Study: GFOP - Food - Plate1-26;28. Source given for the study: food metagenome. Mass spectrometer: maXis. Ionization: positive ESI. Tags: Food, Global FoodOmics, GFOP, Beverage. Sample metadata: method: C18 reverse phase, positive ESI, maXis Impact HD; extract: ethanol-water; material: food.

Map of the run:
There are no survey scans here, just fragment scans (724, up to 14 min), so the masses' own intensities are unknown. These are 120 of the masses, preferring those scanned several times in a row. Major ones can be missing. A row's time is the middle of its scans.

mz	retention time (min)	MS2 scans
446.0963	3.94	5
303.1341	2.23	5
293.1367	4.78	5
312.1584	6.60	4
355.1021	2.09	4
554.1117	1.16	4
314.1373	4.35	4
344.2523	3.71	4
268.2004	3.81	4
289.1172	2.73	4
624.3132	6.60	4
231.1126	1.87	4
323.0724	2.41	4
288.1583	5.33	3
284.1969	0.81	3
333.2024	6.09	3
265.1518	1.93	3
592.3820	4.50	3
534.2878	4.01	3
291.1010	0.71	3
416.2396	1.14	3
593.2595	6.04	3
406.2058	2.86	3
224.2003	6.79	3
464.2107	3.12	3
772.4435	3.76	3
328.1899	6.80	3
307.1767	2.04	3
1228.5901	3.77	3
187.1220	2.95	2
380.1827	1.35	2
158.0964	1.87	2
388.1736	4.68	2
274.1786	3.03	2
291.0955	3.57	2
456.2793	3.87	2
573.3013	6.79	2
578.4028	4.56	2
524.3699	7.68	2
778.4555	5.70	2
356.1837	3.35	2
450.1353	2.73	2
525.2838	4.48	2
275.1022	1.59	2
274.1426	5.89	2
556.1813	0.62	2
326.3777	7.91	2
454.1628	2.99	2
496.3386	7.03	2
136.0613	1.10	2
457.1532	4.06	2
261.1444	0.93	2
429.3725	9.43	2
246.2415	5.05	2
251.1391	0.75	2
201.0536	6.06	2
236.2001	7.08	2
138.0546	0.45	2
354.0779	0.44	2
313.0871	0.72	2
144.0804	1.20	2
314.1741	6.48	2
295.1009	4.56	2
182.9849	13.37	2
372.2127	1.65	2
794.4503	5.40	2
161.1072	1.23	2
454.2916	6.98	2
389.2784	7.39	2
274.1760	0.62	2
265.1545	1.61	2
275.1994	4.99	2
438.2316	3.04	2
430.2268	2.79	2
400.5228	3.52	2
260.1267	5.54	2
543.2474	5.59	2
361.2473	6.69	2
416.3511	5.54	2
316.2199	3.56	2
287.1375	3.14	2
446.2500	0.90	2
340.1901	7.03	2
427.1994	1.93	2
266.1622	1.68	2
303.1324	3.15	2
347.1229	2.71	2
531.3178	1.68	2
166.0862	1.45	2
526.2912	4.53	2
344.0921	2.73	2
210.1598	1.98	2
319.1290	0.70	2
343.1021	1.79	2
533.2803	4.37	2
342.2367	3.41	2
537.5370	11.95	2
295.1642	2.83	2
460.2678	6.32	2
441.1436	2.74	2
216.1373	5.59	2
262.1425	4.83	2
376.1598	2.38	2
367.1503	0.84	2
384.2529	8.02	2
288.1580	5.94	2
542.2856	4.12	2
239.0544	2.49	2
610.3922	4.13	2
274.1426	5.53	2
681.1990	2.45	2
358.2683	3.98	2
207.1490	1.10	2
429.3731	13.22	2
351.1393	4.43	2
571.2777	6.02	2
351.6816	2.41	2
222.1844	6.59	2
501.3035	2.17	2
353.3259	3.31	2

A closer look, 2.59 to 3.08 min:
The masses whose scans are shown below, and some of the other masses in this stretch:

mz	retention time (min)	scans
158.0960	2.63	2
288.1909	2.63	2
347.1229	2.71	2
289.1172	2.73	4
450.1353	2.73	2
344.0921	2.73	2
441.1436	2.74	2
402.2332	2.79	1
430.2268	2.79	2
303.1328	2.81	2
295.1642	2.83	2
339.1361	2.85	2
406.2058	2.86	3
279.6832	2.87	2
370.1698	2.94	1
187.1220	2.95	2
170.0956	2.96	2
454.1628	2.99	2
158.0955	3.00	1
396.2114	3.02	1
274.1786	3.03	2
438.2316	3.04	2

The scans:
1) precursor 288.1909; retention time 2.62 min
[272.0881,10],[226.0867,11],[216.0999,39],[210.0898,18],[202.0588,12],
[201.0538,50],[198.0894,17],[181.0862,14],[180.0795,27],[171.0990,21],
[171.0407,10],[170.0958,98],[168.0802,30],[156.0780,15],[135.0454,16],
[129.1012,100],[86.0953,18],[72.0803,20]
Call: Likely formula C13H25N3O4 ([M+H]+, ion C13H26N3O4+). A better scan would help confirm this.
Fragment ions: 181.0862 C10H13O3+ | 170.0958 C12H12N+ | 129.1012 C6H13N2O+ | 86.0953 C5H12N+ | 72.0803 C4H10N+

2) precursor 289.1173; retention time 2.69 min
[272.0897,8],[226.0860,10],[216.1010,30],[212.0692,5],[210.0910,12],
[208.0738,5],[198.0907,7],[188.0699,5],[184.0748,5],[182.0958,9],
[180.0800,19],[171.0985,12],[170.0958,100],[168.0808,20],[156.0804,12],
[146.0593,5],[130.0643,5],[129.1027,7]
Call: Likely formula C15H16N2O4 ([M+H]+, ion C15H17N2O4+).
Possible structures for C15H16N2O4 [M+H]+ (probability): O=C(O)CCC1NC(C(=O)O)Cc2c1[nH]c1ccccc21: 49% | O=C(O)CCC1(C(=O)O)NCCc2c1[nH]c1ccccc21: 9% | something else: 42%
Fragment ions: 272.0897 C15H14NO4+ (loss of NH3) | 226.0860 C14H12NO2+ (loss of CH5NO2) | 216.1010 C13H14NO2+ (loss of C2H3NO2) | 212.0692 C13H10NO2+ (loss of C2H7NO2) | 210.0910 C14H12NO+ (loss of CH5NO3) | 208.0738 C14H10NO+ | 198.0907 C13H12NO+ (loss of C2H5NO3) | 188.0699 C11H10NO2+ | 184.0748 C12H10NO+ | 182.0958 C13H12N+ | 180.0800 C13H10N+ | 170.0958 C12H12N+ | 168.0808 C12H10N+ | 156.0804 C11H10N+ | 146.0593 C9H8NO+ | 130.0643 C9H8N+

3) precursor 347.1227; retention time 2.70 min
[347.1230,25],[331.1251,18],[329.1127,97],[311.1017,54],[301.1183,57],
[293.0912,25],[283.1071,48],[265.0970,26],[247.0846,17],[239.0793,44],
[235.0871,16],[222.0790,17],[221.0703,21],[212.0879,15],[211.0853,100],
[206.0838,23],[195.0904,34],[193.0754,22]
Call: Likely formula C17H18N2O6 ([M+H]+, ion C17H19N2O6+).
Possible structures for C17H18N2O6 [M+H]+ (probability): O=C(O)c1cc2c([nH]c3ccccc32)c(C(O)CC(O)C(O)CO)n1 (in silico): 14% | something else: 86%
Fragment ions: 347.1230 C17H19N2O6+ (precursor) | 329.1127 C17H17N2O5+ (loss of H2O) | 311.1017 C17H15N2O4+ (loss of 2 H2O) | 301.1183 C16H17N2O4+ (loss of CH2O2) | 293.0912 C17H13N2O3+ (loss of 3 H2O) | 283.1071 C16H15N2O3+ (loss of CH2O2 + H2O) | 265.0970 C16H13N2O2+ | 247.0846 C16H11N2O+ | 239.0793 C14H11N2O2+ | 235.0871 C15H11N2O+ | 221.0703 C14H9N2O+ | 211.0853 C13H11N2O+ | 195.0904 C13H11N2+ | 193.0754 C13H9N2+

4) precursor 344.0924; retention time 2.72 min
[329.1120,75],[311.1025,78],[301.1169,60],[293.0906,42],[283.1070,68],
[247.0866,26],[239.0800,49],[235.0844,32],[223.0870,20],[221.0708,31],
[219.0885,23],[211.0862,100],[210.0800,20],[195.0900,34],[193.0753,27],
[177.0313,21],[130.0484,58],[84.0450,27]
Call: Fragments with one fitting formula: 84.0450 C4H6NO+. Often a marker: 84.0450 (glutamate or glutamine fragment); isomers are possible. No confident formula. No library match.

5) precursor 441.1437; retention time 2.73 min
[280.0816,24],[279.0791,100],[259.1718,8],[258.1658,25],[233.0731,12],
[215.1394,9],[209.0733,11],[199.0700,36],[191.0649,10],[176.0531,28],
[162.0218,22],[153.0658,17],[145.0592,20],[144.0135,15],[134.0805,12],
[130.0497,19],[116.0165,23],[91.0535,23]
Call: Fragments with one fitting formula: 145.0592 C5H9N2O3+, 134.0805 C5H12NO3+, 130.0497 C5H8NO3+, 91.0535 C7H7+. Often a marker: 91.0535 (benzyl or tropylium); isomers are possible. No confident formula. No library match.

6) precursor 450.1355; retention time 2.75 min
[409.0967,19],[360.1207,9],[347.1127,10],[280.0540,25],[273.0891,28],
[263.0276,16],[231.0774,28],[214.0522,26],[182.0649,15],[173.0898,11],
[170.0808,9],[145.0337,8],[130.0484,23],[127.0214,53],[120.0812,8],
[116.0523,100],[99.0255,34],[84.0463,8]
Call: [M+H]+ of C17H27N3O7S2; a weak lead is CC=CSCC(NC(=O)CCC(N)C(=O)O)C(=O)NC(CS(=O)C=CC)C(=O)O or something close to it. Likely class: Carboxylic acids and derivatives.
Fragment ions: 360.1207 C14H22N3O6S+ (loss of C3H6OS) | 347.1127 C15H23O7S+ | 273.0891 C11H17N2O4S+ | 214.0522 C9H12NO3S+ | 173.0898 C7H13N2O3+ | 170.0808 C8H12NO3+ | 130.0484 C5H8NO3+ | 127.0214 C6H7OS+ | 120.0812 C8H10N+ | 116.0523 C5H10NS+ | 99.0255 C5H7S+

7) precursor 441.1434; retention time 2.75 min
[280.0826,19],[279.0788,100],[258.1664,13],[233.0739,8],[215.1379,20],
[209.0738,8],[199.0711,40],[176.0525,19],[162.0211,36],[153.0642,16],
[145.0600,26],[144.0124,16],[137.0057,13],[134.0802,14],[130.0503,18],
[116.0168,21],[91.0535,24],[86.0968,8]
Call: Ion formula probably C18H25N4O7S+.
Possible structures for C18H24N4O7S [M+H]+ (probability): 1-(glutathione-S-yl)-2-phenylacetohydroximate, NC(CCC(=O)NC(CSC(Cc1ccccc1)=NO)C(=O)NCC(=O)O)C(=O)O: 23% | something else: 77%
Fragment ions: 279.0788 C13H15N2O3S+ | 215.1379 C10H19N2O3+ | 209.0738 C10H13N2OS+ | 199.0711 C8H11N2O4+ | 176.0525 C10H10NS+ | 162.0211 C5H8NO3S+ | 153.0642 C7H9N2O2+ | 145.0600 C5H9N2O3+ | 137.0057 C7H5OS+ | 134.0802 C5H12NO3+ | 130.0503 C5H8NO3+ | 116.0168 C4H6NOS+ | 91.0535 C7H7+ | 86.0968 C5H12N+

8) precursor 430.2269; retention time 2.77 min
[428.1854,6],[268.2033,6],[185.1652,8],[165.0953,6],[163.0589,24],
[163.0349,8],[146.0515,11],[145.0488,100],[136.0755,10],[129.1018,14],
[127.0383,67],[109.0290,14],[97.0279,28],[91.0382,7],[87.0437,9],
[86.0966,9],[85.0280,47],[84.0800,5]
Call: Likely formula C17H32O11 ([M+NH4]+, ion C17H36NO11+). Likely class: Fatty Acyls.
Possible structures for C17H32O11 [M+NH4]+ (probability): CCCCCOC1OC(CO)C(OC2OC(CO)C(O)C(O)C2O)C(O)C1O: 6% | CCCC(C)OC1OC(COC2OC(CO)C(O)C(O)C2O)C(O)C(O)C1O: 4% | Isopentyl gentiobioside, CC(C)CCOC1OC(COC2OC(CO)C(O)C(O)C2O)C(O)C(O)C1O: 3% | something else: 87%
Fragment ions: 163.0589 C6H11O5+ | 145.0488 C6H9O4+ | 127.0383 C6H7O3+ | 109.0290 C6H5O2+ | 97.0279 C5H5O2+ | 91.0382 C3H7O3+ | 87.0437 C4H7O2+ | 85.0280 C4H5O2+

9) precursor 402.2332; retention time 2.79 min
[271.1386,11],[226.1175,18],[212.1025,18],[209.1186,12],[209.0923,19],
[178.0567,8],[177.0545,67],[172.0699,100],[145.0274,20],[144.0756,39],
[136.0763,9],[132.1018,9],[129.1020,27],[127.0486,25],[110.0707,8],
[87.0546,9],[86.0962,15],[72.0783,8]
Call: Ion formula probably C17H32N5O6+.
Fragment ions: 271.1386 C11H19N4O4+ | 226.1175 C10H16N3O3+ | 212.1025 C9H14N3O3+ | 209.0923 C10H13N2O3+ | 177.0545 C10H9O3+ | 172.0699 C6H10N3O3+ | 145.0274 C9H5O2+ | 144.0756 C5H10N3O2+ | 136.0763 C8H10NO+ | 132.1018 C6H14NO2+ | 129.1020 C6H13N2O+ | 110.0707 C5H8N3+ | 87.0546 C3H7N2O+ | 86.0962 C5H12N+

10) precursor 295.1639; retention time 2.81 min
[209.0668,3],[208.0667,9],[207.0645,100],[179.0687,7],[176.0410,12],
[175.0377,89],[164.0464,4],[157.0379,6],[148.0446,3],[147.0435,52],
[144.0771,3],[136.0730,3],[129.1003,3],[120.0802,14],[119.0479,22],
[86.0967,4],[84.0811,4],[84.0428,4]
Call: Likely Sinapoylputrescine, COc1cc(C=CC(=O)NCCCCN)cc(OC)c1O (C15H22N2O4, [M+H]+).
Possible structures for C15H22N2O4 [M+H]+ (probability): Sinapoylputrescine, COc1cc(C=CC(=O)NCCCCN)cc(OC)c1O: 76% | something else: 24%
Fragment ions: 207.0645 C11H11O4+ (*C(=O)C=Cc1cc(OC)c(O)c(OC)c1) | 179.0687 C10H11O3+ (*C=Cc1cc(OC)c(O)c(OC)c1) | 157.0379 C9H5N2O+ | 147.0435 C9H7O2+ coumaroyl acylium | 120.0802 C8H10N+ | 119.0479 C8H7O+ | 84.0811 C5H10N+ | 84.0428 C4H6NO+

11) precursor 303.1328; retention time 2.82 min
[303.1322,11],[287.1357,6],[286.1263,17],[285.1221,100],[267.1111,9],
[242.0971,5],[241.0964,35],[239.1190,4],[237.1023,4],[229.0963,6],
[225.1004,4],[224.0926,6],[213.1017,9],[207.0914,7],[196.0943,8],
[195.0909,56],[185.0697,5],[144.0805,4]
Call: Tentatively Aspergillspin B, OCC(O)C(O)CC(O)c1nccc2c1[nH]c1ccccc12 (C16H18N2O4, [M+H]+). Likely class: Harmala alkaloids.
Possible structures for C16H18N2O4 [M+H]+ (probability): Aspergillspin B, OCC(O)C(O)CC(O)c1nccc2c1[nH]c1ccccc12: 57% | something else: 43%
Fragment ions: 303.1322 C16H19N2O4+ (precursor) | 285.1221 C16H17N2O3+ (loss of H2O) | 267.1111 C16H15N2O2+ (loss of 2 H2O) | 241.0964 C14H13N2O2+ (loss of C2H6O2) | 237.1023 C15H13N2O+ | 229.0963 C13H13N2O2+ (loss of C3H6O2) | 213.1017 C13H13N2O+ (loss of C3H6O3) | 207.0914 C14H11N2+ | 195.0909 C13H11N2+ | 185.0697 C11H9N2O+ | 144.0805 C10H10N+

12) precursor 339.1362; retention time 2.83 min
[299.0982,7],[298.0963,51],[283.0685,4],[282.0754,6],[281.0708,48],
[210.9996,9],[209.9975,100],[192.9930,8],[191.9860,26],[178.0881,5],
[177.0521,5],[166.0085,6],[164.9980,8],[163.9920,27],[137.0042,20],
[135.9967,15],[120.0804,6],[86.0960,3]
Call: Fragments with one fitting formula: 120.0804 C8H10N+. Formula candidates: C16H23N2O4S+, score 0.17. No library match.

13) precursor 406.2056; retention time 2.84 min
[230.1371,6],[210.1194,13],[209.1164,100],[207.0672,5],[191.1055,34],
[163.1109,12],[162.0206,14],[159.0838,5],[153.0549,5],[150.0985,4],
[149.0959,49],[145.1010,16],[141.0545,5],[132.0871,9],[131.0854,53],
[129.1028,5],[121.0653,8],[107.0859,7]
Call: [M+NH4]+ of C18H28O9; a weak lead is 12:4+3O fatty acyl hexoside, O=C(O)CC1CCC(=O)C1CC=CCCOC1OC(CO)C(O)C(O)C1O or something close to it. Likely class: Fatty Acyls.
Fragment ions: 230.1371 C11H20NO4+ | 209.1164 C12H17O3+ | 191.1055 C12H15O2+ | 163.1109 C11H15O+ | 153.0549 C8H9O3+ | 149.0959 C10H13O+ | 145.1010 C11H13+ | 141.0545 C7H9O3+ | 131.0854 C10H11+ | 121.0653 C8H9O+ | 107.0859 C8H11+

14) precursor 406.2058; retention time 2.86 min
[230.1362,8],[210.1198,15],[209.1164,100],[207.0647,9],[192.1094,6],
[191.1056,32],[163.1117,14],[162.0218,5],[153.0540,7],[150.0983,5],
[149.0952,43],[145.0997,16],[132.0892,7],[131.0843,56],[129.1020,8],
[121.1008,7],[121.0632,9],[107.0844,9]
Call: [M+NH4]+ of C18H28O9; a weak lead is 12:4+3O fatty acyl hexoside, O=C(O)CC1CCC(=O)C1CC=CCCOC1OC(CO)C(O)C(O)C1O or something close to it. Likely class: Fatty Acyls.
Fragment ions: 230.1362 C11H20NO4+ | 209.1164 C12H17O3+ | 207.0647 C11H11O4+ | 191.1056 C12H15O2+ | 163.1117 C11H15O+ | 153.0540 C8H9O3+ | 149.0952 C10H13O+ | 145.0997 C11H13+ | 131.0843 C10H11+ | 121.1008 C9H13+ | 121.0632 C8H9O+ | 107.0844 C8H11+

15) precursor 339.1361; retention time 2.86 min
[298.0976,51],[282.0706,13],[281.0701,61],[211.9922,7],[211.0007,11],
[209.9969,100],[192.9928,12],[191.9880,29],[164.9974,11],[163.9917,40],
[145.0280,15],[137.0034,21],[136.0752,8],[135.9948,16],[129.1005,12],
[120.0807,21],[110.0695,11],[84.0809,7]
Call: Fragments with one fitting formula: 120.0807 C8H10N+, 84.0809 C5H10N+. Often a marker: 120.0807 (phenylalanine immonium); isomers are possible. No confident formula. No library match.

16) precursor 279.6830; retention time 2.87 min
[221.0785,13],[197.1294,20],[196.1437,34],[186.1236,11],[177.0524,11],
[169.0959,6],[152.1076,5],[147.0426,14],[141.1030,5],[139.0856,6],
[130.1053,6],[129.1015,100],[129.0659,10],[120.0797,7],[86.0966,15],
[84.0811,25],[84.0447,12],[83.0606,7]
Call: No confident formula. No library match.

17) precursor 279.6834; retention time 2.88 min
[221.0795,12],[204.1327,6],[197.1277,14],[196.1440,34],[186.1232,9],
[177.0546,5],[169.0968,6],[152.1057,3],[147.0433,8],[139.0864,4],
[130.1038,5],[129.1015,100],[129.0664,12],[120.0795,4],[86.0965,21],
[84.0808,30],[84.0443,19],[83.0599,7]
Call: No confident formula. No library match.

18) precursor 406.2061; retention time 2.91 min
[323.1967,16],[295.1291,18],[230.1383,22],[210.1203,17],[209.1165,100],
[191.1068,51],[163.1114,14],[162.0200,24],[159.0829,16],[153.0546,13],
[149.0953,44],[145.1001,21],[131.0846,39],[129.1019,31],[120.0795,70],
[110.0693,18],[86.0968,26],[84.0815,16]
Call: Ion formula probably C18H32NO9+.
Fragment ions: 230.1383 C11H20NO4+ | 209.1165 C12H17O3+ | 191.1068 C12H15O2+ | 163.1114 C11H15O+ | 153.0546 C8H9O3+ | 149.0953 C10H13O+ | 145.1001 C11H13+ | 131.0846 C10H11+

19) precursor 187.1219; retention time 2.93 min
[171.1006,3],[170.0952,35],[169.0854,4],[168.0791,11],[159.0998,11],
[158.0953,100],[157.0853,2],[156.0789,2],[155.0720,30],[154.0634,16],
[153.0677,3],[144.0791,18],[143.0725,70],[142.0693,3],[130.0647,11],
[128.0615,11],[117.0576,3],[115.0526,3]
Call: Tentatively Tetrahydroharman, CC1NCCc2c1[nH]c1ccccc21 (C12H14N2, [M+H]+).
Possible structures for C12H14N2 [M+H]+ (probability): Tetrahydroharman, CC1NCCc2c1[nH]c1ccccc21: 63% | 1-methyl-2,3,4,5-tetrahydro-1H-pyrido[4,3-b]indole, CC1NCCc2[nH]c3ccccc3c21: 6% | something else: 31%
Fragment ions: 170.0952 C12H12N+ (loss of NH3) | 158.0953 C11H12N+ (loss of CH3N) | 144.0791 C10H10N+ (loss of C2H5N) | 130.0647 C9H8N+ (loss of C3H7N)

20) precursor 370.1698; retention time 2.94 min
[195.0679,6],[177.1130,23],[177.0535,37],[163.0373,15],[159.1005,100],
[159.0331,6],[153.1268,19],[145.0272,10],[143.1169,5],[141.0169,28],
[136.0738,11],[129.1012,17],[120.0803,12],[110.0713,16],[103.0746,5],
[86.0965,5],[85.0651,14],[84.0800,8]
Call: Fragments with one fitting formula: 120.0803 C8H10N+, 85.0651 C5H9O+, 84.0800 C5H10N+. No confident formula. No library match.

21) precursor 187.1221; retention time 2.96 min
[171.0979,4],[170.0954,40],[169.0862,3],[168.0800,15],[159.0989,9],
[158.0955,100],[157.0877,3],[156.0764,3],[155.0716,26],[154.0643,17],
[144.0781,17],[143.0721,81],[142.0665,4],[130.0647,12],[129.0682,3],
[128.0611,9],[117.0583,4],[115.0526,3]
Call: The ion is C12H15N2+.
Fragment ions: 170.0954 C12H12N+ (loss of NH3) | 158.0955 C11H12N+ (loss of CH3N) | 130.0647 C9H8N+ (loss of C3H7N)

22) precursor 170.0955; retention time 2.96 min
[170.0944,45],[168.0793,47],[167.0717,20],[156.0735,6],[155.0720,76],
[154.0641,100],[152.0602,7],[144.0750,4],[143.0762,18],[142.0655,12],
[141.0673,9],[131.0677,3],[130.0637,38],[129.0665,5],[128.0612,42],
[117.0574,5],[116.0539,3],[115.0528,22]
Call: Appears at about the same time as scan 19, and together they fit one molecule, C12H14N2, as [M+H]+ there and [M+H-NH3]+ here. That would make the ion C12H12N+.
Fragment ions: 170.0944 C12H12N+ (precursor) | 154.0641 C11H8N+ (loss of CH4) | 142.0655 C10H8N+ (loss of C2H4) | 130.0637 C9H8N+ (loss of C3H4) | 115.0528 C9H7+ (loss of C3H5N)

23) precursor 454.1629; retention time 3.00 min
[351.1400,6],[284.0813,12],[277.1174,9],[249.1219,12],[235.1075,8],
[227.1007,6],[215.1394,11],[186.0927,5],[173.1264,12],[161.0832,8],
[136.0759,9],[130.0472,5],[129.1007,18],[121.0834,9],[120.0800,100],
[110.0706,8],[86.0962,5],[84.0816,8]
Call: Likely formula C20H27N3O7S ([M+H]+, ion C20H28N3O7S+).
Possible structures for C20H27N3O7S [M+H]+ (probability): C=CC[S+]([O-])CC(NC(=O)C(Cc1ccccc1)NC(=O)CCC(N)C(=O)O)C(=O)O (in silico): 16% | something else: 84%
Fragment ions: 351.1400 C18H23O7+ | 277.1174 C14H17N2O4+ | 249.1219 C13H17N2O3+ | 235.1075 C12H15N2O3+ | 227.1007 C10H15N2O4+ | 215.1394 C10H19N2O3+ | 186.0927 C9H16NOS+ | 173.1264 C8H17N2O2+ | 136.0759 C8H10NO+ | 129.1007 C6H13N2O+ | 120.0800 C8H10N+ | 110.0706 C5H8N3+ | 86.0962 C5H12N+ | 84.0816 C5H10N+

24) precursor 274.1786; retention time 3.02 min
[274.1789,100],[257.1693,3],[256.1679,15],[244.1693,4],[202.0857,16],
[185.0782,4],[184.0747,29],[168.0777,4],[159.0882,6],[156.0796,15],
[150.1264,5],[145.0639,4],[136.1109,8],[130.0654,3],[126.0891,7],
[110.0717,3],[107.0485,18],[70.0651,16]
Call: Neutral losses: H2O to 256.1679, CH2O to 244.1693. Formula candidates: C17H24NO2+, score 0.91. The first would be C17H23NO2 as [M+H]+. Assuming C17H24NO2+: assigned ions: 256.1679 C17H22NO+, 244.1693 C16H22NO+, 202.0857 C12H12NO2+, 156.0796 C11H10N+, 150.1264 C10H16N+, 145.0639 C10H9O+, 136.1109 C9H14N+, 130.0654 C9H8N+, 107.0485 C7H7O+, 70.0651 C4H8N+. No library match.

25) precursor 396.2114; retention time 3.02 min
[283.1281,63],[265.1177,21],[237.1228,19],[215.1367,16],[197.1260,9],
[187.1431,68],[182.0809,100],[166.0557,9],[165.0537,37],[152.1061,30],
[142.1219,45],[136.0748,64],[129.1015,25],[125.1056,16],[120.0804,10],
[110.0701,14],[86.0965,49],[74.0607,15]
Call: [M+H]+ of C19H29N3O6; a weak lead is Ile-Thr-Tyr, CCC(C)C(N)C(=O)NC(C(=O)NC(Cc1ccc(O)cc1)C(=O)O)C(C)O or something close to it. Likely class: Polypeptides.
Fragment ions: 283.1281 C13H19N2O5+ | 265.1177 C13H17N2O4+ | 237.1228 C12H17N2O3+ | 215.1367 C10H19N2O3+ | 197.1260 C10H17N2O2+ | 187.1431 C9H19N2O2+ | 182.0809 C9H12NO3+ | 165.0537 C9H9O3+ | 152.1061 C9H14NO+ | 142.1219 C8H16NO+ | 136.0748 C8H10NO+ | 129.1015 C6H13N2O+ | 125.1056 C7H13N2+ | 120.0804 C8H10N+ | 110.0701 C5H8N3+ | 86.0965 C5H12N+ | 74.0607 C3H8NO+

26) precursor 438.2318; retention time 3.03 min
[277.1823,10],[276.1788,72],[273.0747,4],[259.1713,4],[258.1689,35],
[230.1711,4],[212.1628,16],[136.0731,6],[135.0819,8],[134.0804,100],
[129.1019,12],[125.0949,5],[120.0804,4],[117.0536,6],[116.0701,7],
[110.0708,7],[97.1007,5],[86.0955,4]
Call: Ion formula probably C19H36NO10+.
Fragment ions: 276.1788 C13H26NO5+ | 258.1689 C13H24NO4+ | 212.1628 C12H22NO2+ | 134.0804 C5H12NO3+ | 125.0949 C8H13O+ | 117.0536 C5H9O3+ | 116.0701 C5H10NO2+ | 97.1007 C7H13+ | 86.0955 C5H12N+

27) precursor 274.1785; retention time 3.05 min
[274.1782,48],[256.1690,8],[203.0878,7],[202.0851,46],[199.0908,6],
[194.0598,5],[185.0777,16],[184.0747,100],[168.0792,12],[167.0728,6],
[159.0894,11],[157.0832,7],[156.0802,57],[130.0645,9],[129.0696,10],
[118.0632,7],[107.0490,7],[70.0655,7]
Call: Formula candidates: C17H24NO2+, score 0.53. The first would be C17H23NO2 as [M+H]+. Assuming C17H24NO2+: assigned ions: 256.1690 C17H22NO+, 202.0851 C12H12NO2+, 156.0802 C11H10N+, 130.0645 C9H8N+, 129.0696 C10H9+, 107.0490 C7H7O+, 70.0655 C4H8N+. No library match.

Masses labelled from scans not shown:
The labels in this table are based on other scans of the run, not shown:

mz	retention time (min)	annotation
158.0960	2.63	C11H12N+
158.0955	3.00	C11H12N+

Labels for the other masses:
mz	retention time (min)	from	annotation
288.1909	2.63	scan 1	probably C13H25N3O4 [M+H]+
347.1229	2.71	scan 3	probably C17H18N2O6 [M+H]+
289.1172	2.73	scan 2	probably C15H16N2O4 [M+H]+
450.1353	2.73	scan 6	tentatively CC=CSCC(NC(=O)CCC(N)C(=O)O)C(=O)NC(CS(=O)C=CC)C(=O)O or an isomer, C17H27N3O7S2 [M+H]+
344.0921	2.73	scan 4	no label
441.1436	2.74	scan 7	tentatively C18H25N4O7S+
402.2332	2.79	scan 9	tentatively C17H32N5O6+
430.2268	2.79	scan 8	probably C17H32O11 [M+NH4]+
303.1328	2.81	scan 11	tentatively Aspergillspin B, C16H18N2O4 [M+H]+
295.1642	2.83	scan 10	likely Sinapoylputrescine, C15H22N2O4 [M+H]+
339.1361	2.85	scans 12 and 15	no label
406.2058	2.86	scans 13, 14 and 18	tentatively 12:4+3O fatty acyl hexoside or an isomer, C18H28O9 [M+NH4]+
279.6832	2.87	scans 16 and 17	no label
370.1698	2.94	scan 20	no label
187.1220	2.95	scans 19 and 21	tentatively Tetrahydroharman, C12H14N2 [M+H]+
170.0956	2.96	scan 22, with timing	probably [M+H-NH3]+ of the molecule that gives 187.1220 (tentatively Tetrahydroharman)
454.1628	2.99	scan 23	probably C20H27N3O7S [M+H]+
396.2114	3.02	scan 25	tentatively Ile-Thr-Tyr or an isomer, C19H29N3O6 [M+H]+
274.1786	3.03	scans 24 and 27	no label
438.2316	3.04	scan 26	tentatively C19H36NO10+

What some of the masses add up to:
- At 2.95 min, 2 masses probably come from one molecule, tentatively Tetrahydroharman (C12H14N2): 187.1220 [M+H]+ and 170.0956 [M+H-NH3]+.